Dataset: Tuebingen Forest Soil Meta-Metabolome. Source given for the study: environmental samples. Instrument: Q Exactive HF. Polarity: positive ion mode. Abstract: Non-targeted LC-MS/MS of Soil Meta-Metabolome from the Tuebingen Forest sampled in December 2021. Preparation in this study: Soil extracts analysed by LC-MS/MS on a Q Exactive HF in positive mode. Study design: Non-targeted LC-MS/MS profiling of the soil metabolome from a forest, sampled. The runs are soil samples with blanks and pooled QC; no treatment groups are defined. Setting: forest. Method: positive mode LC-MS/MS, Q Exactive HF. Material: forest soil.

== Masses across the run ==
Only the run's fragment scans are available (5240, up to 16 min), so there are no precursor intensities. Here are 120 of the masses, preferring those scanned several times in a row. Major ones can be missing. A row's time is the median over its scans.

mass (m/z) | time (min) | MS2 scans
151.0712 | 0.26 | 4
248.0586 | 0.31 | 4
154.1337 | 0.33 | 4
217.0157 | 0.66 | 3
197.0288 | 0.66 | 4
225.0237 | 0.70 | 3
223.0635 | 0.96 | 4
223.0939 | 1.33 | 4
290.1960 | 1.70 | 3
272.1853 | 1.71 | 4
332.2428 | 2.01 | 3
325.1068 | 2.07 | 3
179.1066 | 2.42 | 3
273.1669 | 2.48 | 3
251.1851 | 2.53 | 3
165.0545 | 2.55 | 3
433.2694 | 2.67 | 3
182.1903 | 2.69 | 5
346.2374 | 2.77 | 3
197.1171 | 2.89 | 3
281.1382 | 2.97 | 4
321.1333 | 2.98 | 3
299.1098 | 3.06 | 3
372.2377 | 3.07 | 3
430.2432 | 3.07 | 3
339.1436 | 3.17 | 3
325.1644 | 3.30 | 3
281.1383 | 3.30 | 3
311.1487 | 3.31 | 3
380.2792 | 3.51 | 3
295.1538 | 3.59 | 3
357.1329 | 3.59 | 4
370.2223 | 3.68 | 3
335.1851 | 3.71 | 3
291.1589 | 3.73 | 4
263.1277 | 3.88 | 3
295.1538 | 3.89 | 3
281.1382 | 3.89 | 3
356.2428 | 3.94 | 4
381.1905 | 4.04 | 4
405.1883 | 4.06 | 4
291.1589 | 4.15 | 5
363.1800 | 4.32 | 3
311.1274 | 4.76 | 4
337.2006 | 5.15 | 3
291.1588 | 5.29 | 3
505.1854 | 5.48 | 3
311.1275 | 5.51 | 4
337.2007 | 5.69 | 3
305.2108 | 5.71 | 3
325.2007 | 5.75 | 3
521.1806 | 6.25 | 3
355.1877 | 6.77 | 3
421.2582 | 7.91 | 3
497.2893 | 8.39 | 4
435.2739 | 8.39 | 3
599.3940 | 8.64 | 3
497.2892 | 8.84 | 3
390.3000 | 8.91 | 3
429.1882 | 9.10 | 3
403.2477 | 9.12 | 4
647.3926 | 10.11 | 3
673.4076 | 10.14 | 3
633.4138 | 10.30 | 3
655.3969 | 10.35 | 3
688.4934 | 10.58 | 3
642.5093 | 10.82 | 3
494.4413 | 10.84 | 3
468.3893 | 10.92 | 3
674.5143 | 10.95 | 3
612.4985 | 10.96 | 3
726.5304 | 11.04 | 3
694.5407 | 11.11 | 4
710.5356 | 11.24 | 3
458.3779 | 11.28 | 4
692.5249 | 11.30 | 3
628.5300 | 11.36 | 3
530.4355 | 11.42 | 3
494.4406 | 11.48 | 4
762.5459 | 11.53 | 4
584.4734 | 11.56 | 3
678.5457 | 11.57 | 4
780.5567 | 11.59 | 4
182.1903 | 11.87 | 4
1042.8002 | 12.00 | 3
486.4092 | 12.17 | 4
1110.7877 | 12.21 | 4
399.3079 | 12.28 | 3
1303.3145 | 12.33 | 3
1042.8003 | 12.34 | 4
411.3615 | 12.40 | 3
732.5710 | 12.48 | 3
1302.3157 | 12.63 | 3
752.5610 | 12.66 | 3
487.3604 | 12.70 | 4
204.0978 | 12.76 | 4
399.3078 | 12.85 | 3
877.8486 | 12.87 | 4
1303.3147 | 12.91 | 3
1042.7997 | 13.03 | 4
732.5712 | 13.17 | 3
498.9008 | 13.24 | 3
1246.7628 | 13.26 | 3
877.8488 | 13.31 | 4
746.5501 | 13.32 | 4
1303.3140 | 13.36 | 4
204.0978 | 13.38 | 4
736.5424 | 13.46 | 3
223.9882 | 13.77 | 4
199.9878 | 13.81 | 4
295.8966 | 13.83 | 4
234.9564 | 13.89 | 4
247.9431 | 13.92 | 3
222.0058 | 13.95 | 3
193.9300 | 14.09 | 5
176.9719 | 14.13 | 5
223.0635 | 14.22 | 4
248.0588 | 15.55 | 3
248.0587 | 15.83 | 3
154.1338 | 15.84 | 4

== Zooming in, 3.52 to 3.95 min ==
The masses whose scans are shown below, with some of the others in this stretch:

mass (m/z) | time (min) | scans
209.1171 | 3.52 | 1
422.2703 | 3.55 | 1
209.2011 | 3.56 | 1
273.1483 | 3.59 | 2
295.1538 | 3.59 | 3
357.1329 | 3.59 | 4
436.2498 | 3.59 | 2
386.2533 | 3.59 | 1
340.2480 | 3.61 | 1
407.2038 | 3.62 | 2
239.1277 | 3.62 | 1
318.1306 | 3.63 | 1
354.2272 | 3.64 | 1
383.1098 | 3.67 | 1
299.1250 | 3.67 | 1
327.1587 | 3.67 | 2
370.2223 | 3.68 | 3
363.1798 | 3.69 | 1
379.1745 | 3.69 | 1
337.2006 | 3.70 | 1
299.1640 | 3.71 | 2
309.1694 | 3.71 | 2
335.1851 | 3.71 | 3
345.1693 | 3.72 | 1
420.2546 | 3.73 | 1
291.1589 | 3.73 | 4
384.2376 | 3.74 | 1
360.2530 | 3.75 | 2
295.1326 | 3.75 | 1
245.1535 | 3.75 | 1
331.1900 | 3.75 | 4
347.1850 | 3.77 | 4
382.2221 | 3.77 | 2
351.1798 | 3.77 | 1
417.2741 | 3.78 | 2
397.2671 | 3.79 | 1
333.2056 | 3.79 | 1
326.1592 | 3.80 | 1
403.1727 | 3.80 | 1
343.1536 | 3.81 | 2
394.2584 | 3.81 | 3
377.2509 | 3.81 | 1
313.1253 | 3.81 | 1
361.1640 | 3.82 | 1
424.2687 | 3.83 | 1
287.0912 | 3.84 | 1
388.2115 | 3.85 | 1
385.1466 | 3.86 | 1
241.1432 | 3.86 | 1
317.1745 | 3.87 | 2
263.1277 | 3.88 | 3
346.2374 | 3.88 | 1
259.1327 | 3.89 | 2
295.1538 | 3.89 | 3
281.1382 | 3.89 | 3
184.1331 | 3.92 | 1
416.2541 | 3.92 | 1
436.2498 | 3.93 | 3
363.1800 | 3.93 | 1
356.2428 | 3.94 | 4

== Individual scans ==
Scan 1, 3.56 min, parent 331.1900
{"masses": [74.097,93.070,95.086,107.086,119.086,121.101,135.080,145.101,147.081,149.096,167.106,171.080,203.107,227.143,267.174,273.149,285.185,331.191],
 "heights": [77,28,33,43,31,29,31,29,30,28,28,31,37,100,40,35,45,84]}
Composition C20H27O4+; not identified further. Confidence 1.00.
Peak assignments:
  331.191 C20H27O4+ precursor
  285.185 C19H25O2+
  273.149 C17H21O3+
  267.174 C19H23O+
  227.143 C16H19O+
  203.107 C13H15O2+
  171.080 C12H11O+
  167.106 C10H15O2+
  135.080 C9H11O+
  119.086 C9H11+
  107.086 C8H11+
  95.086 C7H11+
  93.070 C7H9+

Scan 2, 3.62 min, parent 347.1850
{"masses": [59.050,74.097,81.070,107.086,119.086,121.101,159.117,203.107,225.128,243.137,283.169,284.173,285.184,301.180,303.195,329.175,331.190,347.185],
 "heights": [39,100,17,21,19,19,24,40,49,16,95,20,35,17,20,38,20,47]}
Composition C20H27O5+; not identified further. Confidence 1.00.
Peak assignments:
  347.185 C20H27O5+ precursor
  329.175 C20H25O4+
  303.195 C19H27O3+
  301.180 C19H25O3+
  285.184 C19H25O2+
  283.169 C19H23O2+
  243.137 C16H19O2+
  225.128 C16H17O+
  203.107 C13H15O2+
  119.086 C9H11+
  107.086 C8H11+
  81.070 C6H9+
  59.050 C3H7O+

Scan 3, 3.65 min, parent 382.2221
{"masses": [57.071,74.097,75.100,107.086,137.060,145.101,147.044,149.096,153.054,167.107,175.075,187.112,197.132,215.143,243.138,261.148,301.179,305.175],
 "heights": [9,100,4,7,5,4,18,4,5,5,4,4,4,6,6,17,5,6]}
Composition C20H32NO6+; not identified further. Confidence 1.00.
Peak assignments:
  305.175 C18H25O4+
  301.179 C19H25O3+
  261.148 C16H21O3+
  215.143 C15H19O+
  167.107 C10H15O2+
  153.054 C8H9O3+
  147.044 C9H7O2+
  137.060 C8H9O2+
  107.086 C8H11+
  57.071 C4H9+

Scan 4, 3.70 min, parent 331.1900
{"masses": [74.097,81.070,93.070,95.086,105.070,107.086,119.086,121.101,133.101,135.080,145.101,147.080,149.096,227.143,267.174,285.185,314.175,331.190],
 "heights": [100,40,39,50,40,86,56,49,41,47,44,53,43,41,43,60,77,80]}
Composition C20H27O4+; not identified further. Confidence 1.00.
Peak assignments:
  331.190 C20H27O4+ precursor
  285.185 C19H25O2+
  267.174 C19H23O+
  227.143 C16H19O+
  135.080 C9H11O+
  119.086 C9H11+
  107.086 C8H11+
  105.070 C8H9+
  95.086 C7H11+
  93.070 C7H9+
  81.070 C6H9+

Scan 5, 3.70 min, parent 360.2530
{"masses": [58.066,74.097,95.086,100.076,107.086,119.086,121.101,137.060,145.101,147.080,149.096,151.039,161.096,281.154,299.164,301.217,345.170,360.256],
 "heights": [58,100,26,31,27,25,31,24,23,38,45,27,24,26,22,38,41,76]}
Composition C22H34NO3+; not identified further. Confidence 0.99.
Peak assignments:
  360.256 C22H34NO3+ precursor
  301.217 C20H29O2+
  161.096 C11H13O+
  151.039 C8H7O3+
  137.060 C8H9O2+
  119.086 C9H11+
  107.086 C8H11+
  100.076 C5H10NO+
  95.086 C7H11+
  74.097 C4H12N+
  58.066 C3H8N+

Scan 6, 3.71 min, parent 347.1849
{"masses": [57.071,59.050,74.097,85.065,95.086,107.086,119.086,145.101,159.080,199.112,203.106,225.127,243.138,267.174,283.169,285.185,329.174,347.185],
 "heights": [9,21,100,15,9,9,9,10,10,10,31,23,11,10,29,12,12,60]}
Composition C20H27O5+; not identified further. Confidence 1.00.
Peak assignments:
  347.185 C20H27O5+ precursor
  285.185 C19H25O2+
  283.169 C19H23O2+
  267.174 C19H23O+
  243.138 C16H19O2+
  225.127 C16H17O+
  203.106 C13H15O2+
  199.112 C14H15O+
  159.080 C11H11O+
  119.086 C9H11+
  107.086 C8H11+
  95.086 C7H11+
  85.065 C5H9O+
  59.050 C3H7O+
  57.071 C4H9+

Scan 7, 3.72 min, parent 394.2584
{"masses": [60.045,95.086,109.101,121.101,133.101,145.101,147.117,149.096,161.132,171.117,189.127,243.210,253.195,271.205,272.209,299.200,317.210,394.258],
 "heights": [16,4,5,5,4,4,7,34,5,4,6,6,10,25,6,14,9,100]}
Composition C22H36NO5+; not identified further. Confidence 1.00. Class: Prenol lipids.
Peak assignments:
  394.258 C22H36NO5+ precursor
  299.200 C20H27O2+
  271.205 C19H27O+
  253.195 C19H25+
  243.210 C18H27+
  189.127 C13H17O+
  161.132 C12H17+
  109.101 C8H13+
  95.086 C7H11+
  60.045 C2H6NO+

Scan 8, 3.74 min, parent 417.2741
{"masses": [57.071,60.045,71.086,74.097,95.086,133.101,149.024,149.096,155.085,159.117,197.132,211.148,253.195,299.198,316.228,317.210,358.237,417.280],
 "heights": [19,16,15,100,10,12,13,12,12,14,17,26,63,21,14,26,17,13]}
Best ion formula, uncertain: C24H37N2O4+. Another ion of the same compound would help confirm this. Confidence 0.90.
Peak assignments:
  417.280 C24H37N2O4+ precursor
  316.228 C20H30NO2+
  253.195 C19H25+
  211.148 C16H19+
  197.132 C15H17+
  155.085 C12H11+
  149.024 C8H5O3+
  95.086 C7H11+
  74.097 C4H12N+
  71.086 C5H11+
  60.045 C2H6NO+
  57.071 C4H9+

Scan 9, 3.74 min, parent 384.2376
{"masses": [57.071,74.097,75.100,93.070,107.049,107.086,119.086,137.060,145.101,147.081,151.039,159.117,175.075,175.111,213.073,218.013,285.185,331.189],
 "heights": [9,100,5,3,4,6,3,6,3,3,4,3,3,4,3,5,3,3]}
Composition C20H34NO6+; not identified further. Confidence 0.98.
Peak assignments:
  151.039 C8H7O3+
  137.060 C8H9O2+
  107.086 C8H11+
  107.049 C7H7O+
  57.071 C4H9+

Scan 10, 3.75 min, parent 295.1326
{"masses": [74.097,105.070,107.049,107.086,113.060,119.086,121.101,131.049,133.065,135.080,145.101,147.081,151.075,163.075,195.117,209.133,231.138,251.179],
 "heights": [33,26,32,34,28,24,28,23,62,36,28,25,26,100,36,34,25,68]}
Best ion formula, uncertain: C19H19O3+. Confidence 0.60.
Peak assignments:
  209.133 C16H17+
  195.117 C15H15+
  163.075 C10H11O2+
  151.075 C9H11O2+
  135.080 C9H11O+
  133.065 C9H9O+
  131.049 C9H7O+
  119.086 C9H11+
  113.060 C6H9O2+
  107.086 C8H11+
  107.049 C7H7O+
  105.070 C8H9+

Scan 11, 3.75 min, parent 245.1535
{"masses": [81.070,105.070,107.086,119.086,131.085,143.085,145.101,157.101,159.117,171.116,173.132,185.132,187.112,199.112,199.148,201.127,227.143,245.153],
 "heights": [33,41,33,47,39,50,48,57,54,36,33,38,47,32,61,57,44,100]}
Composition C16H21O2+; not identified further. Confidence 1.00.
Peak assignments:
  245.153 C16H21O2+ precursor
  227.143 C16H19O+
  201.127 C14H17O+
  199.148 C15H19+
  199.112 C14H15O+
  187.112 C13H15O+
  185.132 C14H17+
  143.085 C11H11+
  119.086 C9H11+
  107.086 C8H11+
  105.070 C8H9+
  81.070 C6H9+

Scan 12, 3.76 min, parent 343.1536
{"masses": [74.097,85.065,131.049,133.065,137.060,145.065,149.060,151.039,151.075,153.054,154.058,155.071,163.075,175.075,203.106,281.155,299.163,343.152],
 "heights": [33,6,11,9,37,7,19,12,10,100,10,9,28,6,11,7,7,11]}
Composition C20H23O5+; not identified further. Confidence 0.99.
Peak assignments:
  343.152 C20H23O5+ precursor
  281.155 C19H21O2+
  203.106 C13H15O2+
  175.075 C11H11O2+
  163.075 C10H11O2+
  155.071 C8H11O3+
  153.054 C8H9O3+
  151.075 C9H11O2+
  151.039 C8H7O3+
  149.060 C9H9O2+
  145.065 C10H9O+
  137.060 C8H9O2+
  133.065 C9H9O+
  131.049 C9H7O+
  85.065 C5H9O+

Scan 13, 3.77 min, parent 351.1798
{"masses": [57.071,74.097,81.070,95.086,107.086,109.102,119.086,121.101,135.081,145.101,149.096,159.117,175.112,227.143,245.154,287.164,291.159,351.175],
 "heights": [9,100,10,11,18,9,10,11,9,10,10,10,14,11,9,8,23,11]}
Ion C19H27O6+, likely [M+H]+ of C19H26O6; structure open. Confidence 0.80.
Peak assignments:
  291.159 C17H23O4+
  287.164 C18H23O3+
  245.154 C16H21O2+
  227.143 C16H19O+
  175.112 C12H15O+
  135.081 C9H11O+
  119.086 C9H11+
  109.102 C8H13+
  107.086 C8H11+
  95.086 C7H11+
  81.070 C6H9+
  57.071 C4H9+

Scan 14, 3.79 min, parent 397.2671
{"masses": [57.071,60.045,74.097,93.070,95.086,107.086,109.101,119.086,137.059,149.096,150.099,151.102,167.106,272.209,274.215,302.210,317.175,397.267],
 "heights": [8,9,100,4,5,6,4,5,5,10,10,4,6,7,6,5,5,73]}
Fragments with one fitting formula: 119.086 C9H11+, 107.086 C8H11+, 74.097 C4H12N+. Tentative formulas, best first: C25H37N2S+, score 0.12.

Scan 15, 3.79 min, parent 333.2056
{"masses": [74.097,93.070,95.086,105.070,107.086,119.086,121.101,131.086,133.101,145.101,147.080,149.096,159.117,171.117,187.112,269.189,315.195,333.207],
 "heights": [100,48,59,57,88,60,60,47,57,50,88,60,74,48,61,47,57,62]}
Composition C20H29O4+; not identified further. Confidence 1.00.
Peak assignments:
  333.207 C20H29O4+ precursor
  315.195 C20H27O3+
  187.112 C13H15O+
  119.086 C9H11+
  107.086 C8H11+
  105.070 C8H9+
  95.086 C7H11+
  93.070 C7H9+

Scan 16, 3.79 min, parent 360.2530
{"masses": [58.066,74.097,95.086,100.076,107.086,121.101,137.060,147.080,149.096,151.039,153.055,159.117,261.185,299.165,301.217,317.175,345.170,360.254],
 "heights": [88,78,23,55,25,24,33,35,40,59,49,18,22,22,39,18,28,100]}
Composition C22H34NO3+; not identified further. Confidence 0.99.
Peak assignments:
  360.254 C22H34NO3+ precursor
  301.217 C20H29O2+
  261.185 C17H25O2+
  153.055 C8H9O3+
  151.039 C8H7O3+
  137.060 C8H9O2+
  107.086 C8H11+
  100.076 C5H10NO+
  95.086 C7H11+
  74.097 C4H12N+
  58.066 C3H8N+

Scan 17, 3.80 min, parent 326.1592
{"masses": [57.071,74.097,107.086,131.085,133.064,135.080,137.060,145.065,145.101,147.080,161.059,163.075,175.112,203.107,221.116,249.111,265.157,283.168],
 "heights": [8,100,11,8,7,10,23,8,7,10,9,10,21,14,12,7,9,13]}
Best ion formula, uncertain: C16H24NO6+. Confidence 0.82.
Peak assignments:
  221.116 C13H17O3+
  203.107 C13H15O2+
  175.112 C12H15O+
  163.075 C10H11O2+
  161.059 C10H9O2+
  145.065 C10H9O+
  137.060 C8H9O2+
  135.080 C9H11O+
  133.064 C9H9O+
  107.086 C8H11+
  57.071 C4H9+

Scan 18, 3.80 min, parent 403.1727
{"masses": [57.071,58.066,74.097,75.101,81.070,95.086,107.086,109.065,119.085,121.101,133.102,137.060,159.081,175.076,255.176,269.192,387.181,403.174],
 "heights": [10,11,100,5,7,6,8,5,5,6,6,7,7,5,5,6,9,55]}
Best ion formula, uncertain: C20H28NaO7+. Another ion of the same compound would help confirm this. Much of the strong signal is not assigned to this ion.

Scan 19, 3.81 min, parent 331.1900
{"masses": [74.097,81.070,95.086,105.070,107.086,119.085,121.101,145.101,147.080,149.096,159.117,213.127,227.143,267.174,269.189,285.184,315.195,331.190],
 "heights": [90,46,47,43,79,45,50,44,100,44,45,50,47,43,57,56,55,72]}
Composition C20H27O4+; not identified further. Confidence 1.00.
Peak assignments:
  331.190 C20H27O4+ precursor
  267.174 C19H23O+
  227.143 C16H19O+
  213.127 C15H17O+
  119.085 C9H11+
  107.086 C8H11+
  105.070 C8H9+
  95.086 C7H11+
  81.070 C6H9+

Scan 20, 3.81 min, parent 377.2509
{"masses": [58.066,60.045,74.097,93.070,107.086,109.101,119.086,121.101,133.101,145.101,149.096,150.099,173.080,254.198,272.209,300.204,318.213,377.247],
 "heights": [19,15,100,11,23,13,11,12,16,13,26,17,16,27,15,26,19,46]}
Best ion formula, uncertain: C22H34NO4+. What was isolated is the M+1 isotope of that ion. Confidence 0.88.

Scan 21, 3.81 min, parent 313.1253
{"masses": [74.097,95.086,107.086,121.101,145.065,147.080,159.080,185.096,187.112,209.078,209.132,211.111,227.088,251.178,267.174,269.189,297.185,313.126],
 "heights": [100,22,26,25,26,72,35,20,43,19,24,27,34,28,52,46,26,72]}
Best ion formula, uncertain: C13H22NaO7+. Another ion of the same compound would help confirm this.

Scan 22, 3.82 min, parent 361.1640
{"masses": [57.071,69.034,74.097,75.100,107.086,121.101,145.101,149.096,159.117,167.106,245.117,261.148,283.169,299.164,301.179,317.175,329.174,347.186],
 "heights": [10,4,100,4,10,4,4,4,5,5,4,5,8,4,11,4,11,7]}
Best ion formula, uncertain: C20H25O6+. Much of the strong signal is not assigned to this ion.

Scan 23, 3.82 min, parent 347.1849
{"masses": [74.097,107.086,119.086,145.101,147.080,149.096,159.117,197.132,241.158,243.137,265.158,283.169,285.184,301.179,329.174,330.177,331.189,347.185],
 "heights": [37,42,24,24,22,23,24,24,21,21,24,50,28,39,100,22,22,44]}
Ion C20H27O5+, likely [M+H]+ of C20H26O5; structure open. Confidence 0.84.
Peak assignments:
  347.185 C20H27O5+ precursor
  329.174 C20H25O4+
  241.158 C17H21O+
  197.132 C15H17+
  119.086 C9H11+
  107.086 C8H11+

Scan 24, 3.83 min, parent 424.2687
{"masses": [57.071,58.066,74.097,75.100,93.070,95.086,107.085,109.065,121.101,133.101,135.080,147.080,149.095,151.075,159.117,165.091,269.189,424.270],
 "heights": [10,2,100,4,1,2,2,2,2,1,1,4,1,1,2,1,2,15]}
Best ion formula, uncertain: C23H38NO6+. Another ion of the same compound would help confirm this. Confidence 0.86.
Peak assignments:
  424.270 C23H38NO6+ precursor
  74.097 C4H12N+
  57.071 C4H9+

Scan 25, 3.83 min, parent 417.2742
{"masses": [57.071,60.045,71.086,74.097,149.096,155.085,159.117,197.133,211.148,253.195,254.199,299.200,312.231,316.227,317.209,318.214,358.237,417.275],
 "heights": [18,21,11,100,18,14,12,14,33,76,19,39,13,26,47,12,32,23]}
Composition C24H37N2O4+; not identified further. Another ion of the same compound would help confirm this. Confidence 0.94.
Peak assignments:
  417.275 C24H37N2O4+ precursor
  358.237 C22H32NO3+
  316.227 C20H30NO2+
  299.200 C20H27O2+
  253.195 C19H25+
  211.148 C16H19+
  197.133 C15H17+
  155.085 C12H11+
  74.097 C4H12N+
  71.086 C5H11+
  60.045 C2H6NO+
  57.071 C4H9+

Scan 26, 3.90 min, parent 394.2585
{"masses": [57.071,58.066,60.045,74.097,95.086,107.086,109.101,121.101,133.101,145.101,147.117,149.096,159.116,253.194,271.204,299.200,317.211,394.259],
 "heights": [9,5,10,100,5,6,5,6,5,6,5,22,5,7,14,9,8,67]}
Composition C22H36NO5+; not identified further. Confidence 1.00. Class: Prenol lipids.
Peak assignments:
  394.259 C22H36NO5+ precursor
  317.211 C20H29O3+
  299.200 C20H27O2+
  253.194 C19H25+
  109.101 C8H13+
  107.086 C8H11+
  95.086 C7H11+
  74.097 C4H12N+
  60.045 C2H6NO+
  58.066 C3H8N+
  57.071 C4H9+

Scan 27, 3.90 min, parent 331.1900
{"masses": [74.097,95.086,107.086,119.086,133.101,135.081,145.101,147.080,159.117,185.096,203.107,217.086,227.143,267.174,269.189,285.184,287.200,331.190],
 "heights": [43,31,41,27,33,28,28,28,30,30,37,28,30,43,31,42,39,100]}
Composition C20H27O4+; not identified further. Confidence 1.00.
Peak assignments:
  331.190 C20H27O4+ precursor
  287.200 C19H27O2+
  267.174 C19H23O+
  227.143 C16H19O+
  217.086 C13H13O3+
  203.107 C13H15O2+
  185.096 C13H13O+
  135.081 C9H11O+
  119.086 C9H11+
  107.086 C8H11+
  95.086 C7H11+

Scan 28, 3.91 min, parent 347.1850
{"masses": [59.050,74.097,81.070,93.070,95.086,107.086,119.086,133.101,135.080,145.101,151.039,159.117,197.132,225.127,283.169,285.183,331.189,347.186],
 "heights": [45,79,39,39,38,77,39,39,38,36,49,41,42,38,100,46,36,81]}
Composition C20H27O5+; not identified further. Confidence 1.00.
Peak assignments:
  347.186 C20H27O5+ precursor
  283.169 C19H23O2+
  225.127 C16H17O+
  197.132 C15H17+
  151.039 C8H7O3+
  135.080 C9H11O+
  119.086 C9H11+
  107.086 C8H11+
  95.086 C7H11+
  93.070 C7H9+
  81.070 C6H9+
  59.050 C3H7O+

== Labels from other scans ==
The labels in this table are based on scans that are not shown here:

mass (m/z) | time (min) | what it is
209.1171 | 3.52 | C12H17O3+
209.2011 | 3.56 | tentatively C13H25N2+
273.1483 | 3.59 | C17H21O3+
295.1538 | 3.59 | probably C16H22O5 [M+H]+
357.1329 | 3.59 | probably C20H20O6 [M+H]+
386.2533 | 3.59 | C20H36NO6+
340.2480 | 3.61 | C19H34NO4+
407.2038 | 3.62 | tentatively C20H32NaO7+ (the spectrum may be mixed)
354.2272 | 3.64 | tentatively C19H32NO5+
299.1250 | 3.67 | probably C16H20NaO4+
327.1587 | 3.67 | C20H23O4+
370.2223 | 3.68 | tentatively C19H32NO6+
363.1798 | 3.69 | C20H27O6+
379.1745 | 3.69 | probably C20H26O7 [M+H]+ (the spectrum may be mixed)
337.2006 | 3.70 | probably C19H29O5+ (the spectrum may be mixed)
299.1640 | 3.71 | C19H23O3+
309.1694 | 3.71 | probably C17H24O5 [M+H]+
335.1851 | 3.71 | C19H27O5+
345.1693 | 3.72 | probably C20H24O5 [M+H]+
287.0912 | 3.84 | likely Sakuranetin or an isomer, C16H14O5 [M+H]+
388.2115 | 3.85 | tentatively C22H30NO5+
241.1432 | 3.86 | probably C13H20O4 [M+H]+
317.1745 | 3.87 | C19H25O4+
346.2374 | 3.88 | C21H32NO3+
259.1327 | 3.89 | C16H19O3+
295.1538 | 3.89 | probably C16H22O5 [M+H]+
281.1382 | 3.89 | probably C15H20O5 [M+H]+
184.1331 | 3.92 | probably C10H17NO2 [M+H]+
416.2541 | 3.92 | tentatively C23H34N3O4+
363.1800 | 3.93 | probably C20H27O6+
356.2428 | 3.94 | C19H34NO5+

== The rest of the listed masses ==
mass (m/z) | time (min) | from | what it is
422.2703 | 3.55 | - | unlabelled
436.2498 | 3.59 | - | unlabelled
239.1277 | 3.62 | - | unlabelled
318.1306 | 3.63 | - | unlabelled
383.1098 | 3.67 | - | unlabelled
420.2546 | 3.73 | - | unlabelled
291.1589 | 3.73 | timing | probably [M+H-H2O]+ of the molecule that gives 309.1694 (C17H24O5)
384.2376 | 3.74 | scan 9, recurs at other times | C20H34NO6+ (perhaps background, or a peak's tail)
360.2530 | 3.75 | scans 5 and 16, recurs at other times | C22H34NO3+ (perhaps background, or a peak's tail)
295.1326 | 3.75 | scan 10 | tentatively C19H19O3+
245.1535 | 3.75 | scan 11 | C16H21O2+
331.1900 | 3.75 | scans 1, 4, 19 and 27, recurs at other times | C20H27O4+ (perhaps background, or a peak's tail)
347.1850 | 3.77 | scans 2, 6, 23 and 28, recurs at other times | probably C20H26O5 [M+H]+ (perhaps background, or a peak's tail)
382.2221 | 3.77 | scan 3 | C20H32NO6+
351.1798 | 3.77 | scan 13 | probably C19H26O6 [M+H]+
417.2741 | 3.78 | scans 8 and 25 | tentatively C24H37N2O4+
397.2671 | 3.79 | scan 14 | unlabelled
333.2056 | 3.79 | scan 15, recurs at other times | C20H29O4+ (perhaps background, or a peak's tail)
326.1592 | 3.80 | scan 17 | tentatively C16H24NO6+
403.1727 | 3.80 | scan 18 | tentatively C20H28NaO7+ (the spectrum may be mixed)
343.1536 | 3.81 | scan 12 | C20H23O5+
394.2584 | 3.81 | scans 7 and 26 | C22H36NO5+
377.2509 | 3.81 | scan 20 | perhaps an isotope peak of C22H34NO4+
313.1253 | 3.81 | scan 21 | tentatively C13H22NaO7+
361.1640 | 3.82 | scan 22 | tentatively C20H25O6+ (the spectrum may be mixed)
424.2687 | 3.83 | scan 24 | tentatively C23H38NO6+
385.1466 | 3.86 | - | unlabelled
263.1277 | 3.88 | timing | probably [M+H-H2O]+ of the molecule that gives 281.1382 (C15H20O5)
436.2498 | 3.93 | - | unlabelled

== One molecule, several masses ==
- At 3.71 min, 2 masses probably come from one molecule, C17H24O5: 309.1694 [M+H]+ and 291.1589 [M+H-H2O]+.
- At 3.89 min, 2 masses probably come from one molecule, C15H20O5: 281.1382 [M+H]+ and 263.1277 [M+H-H2O]+.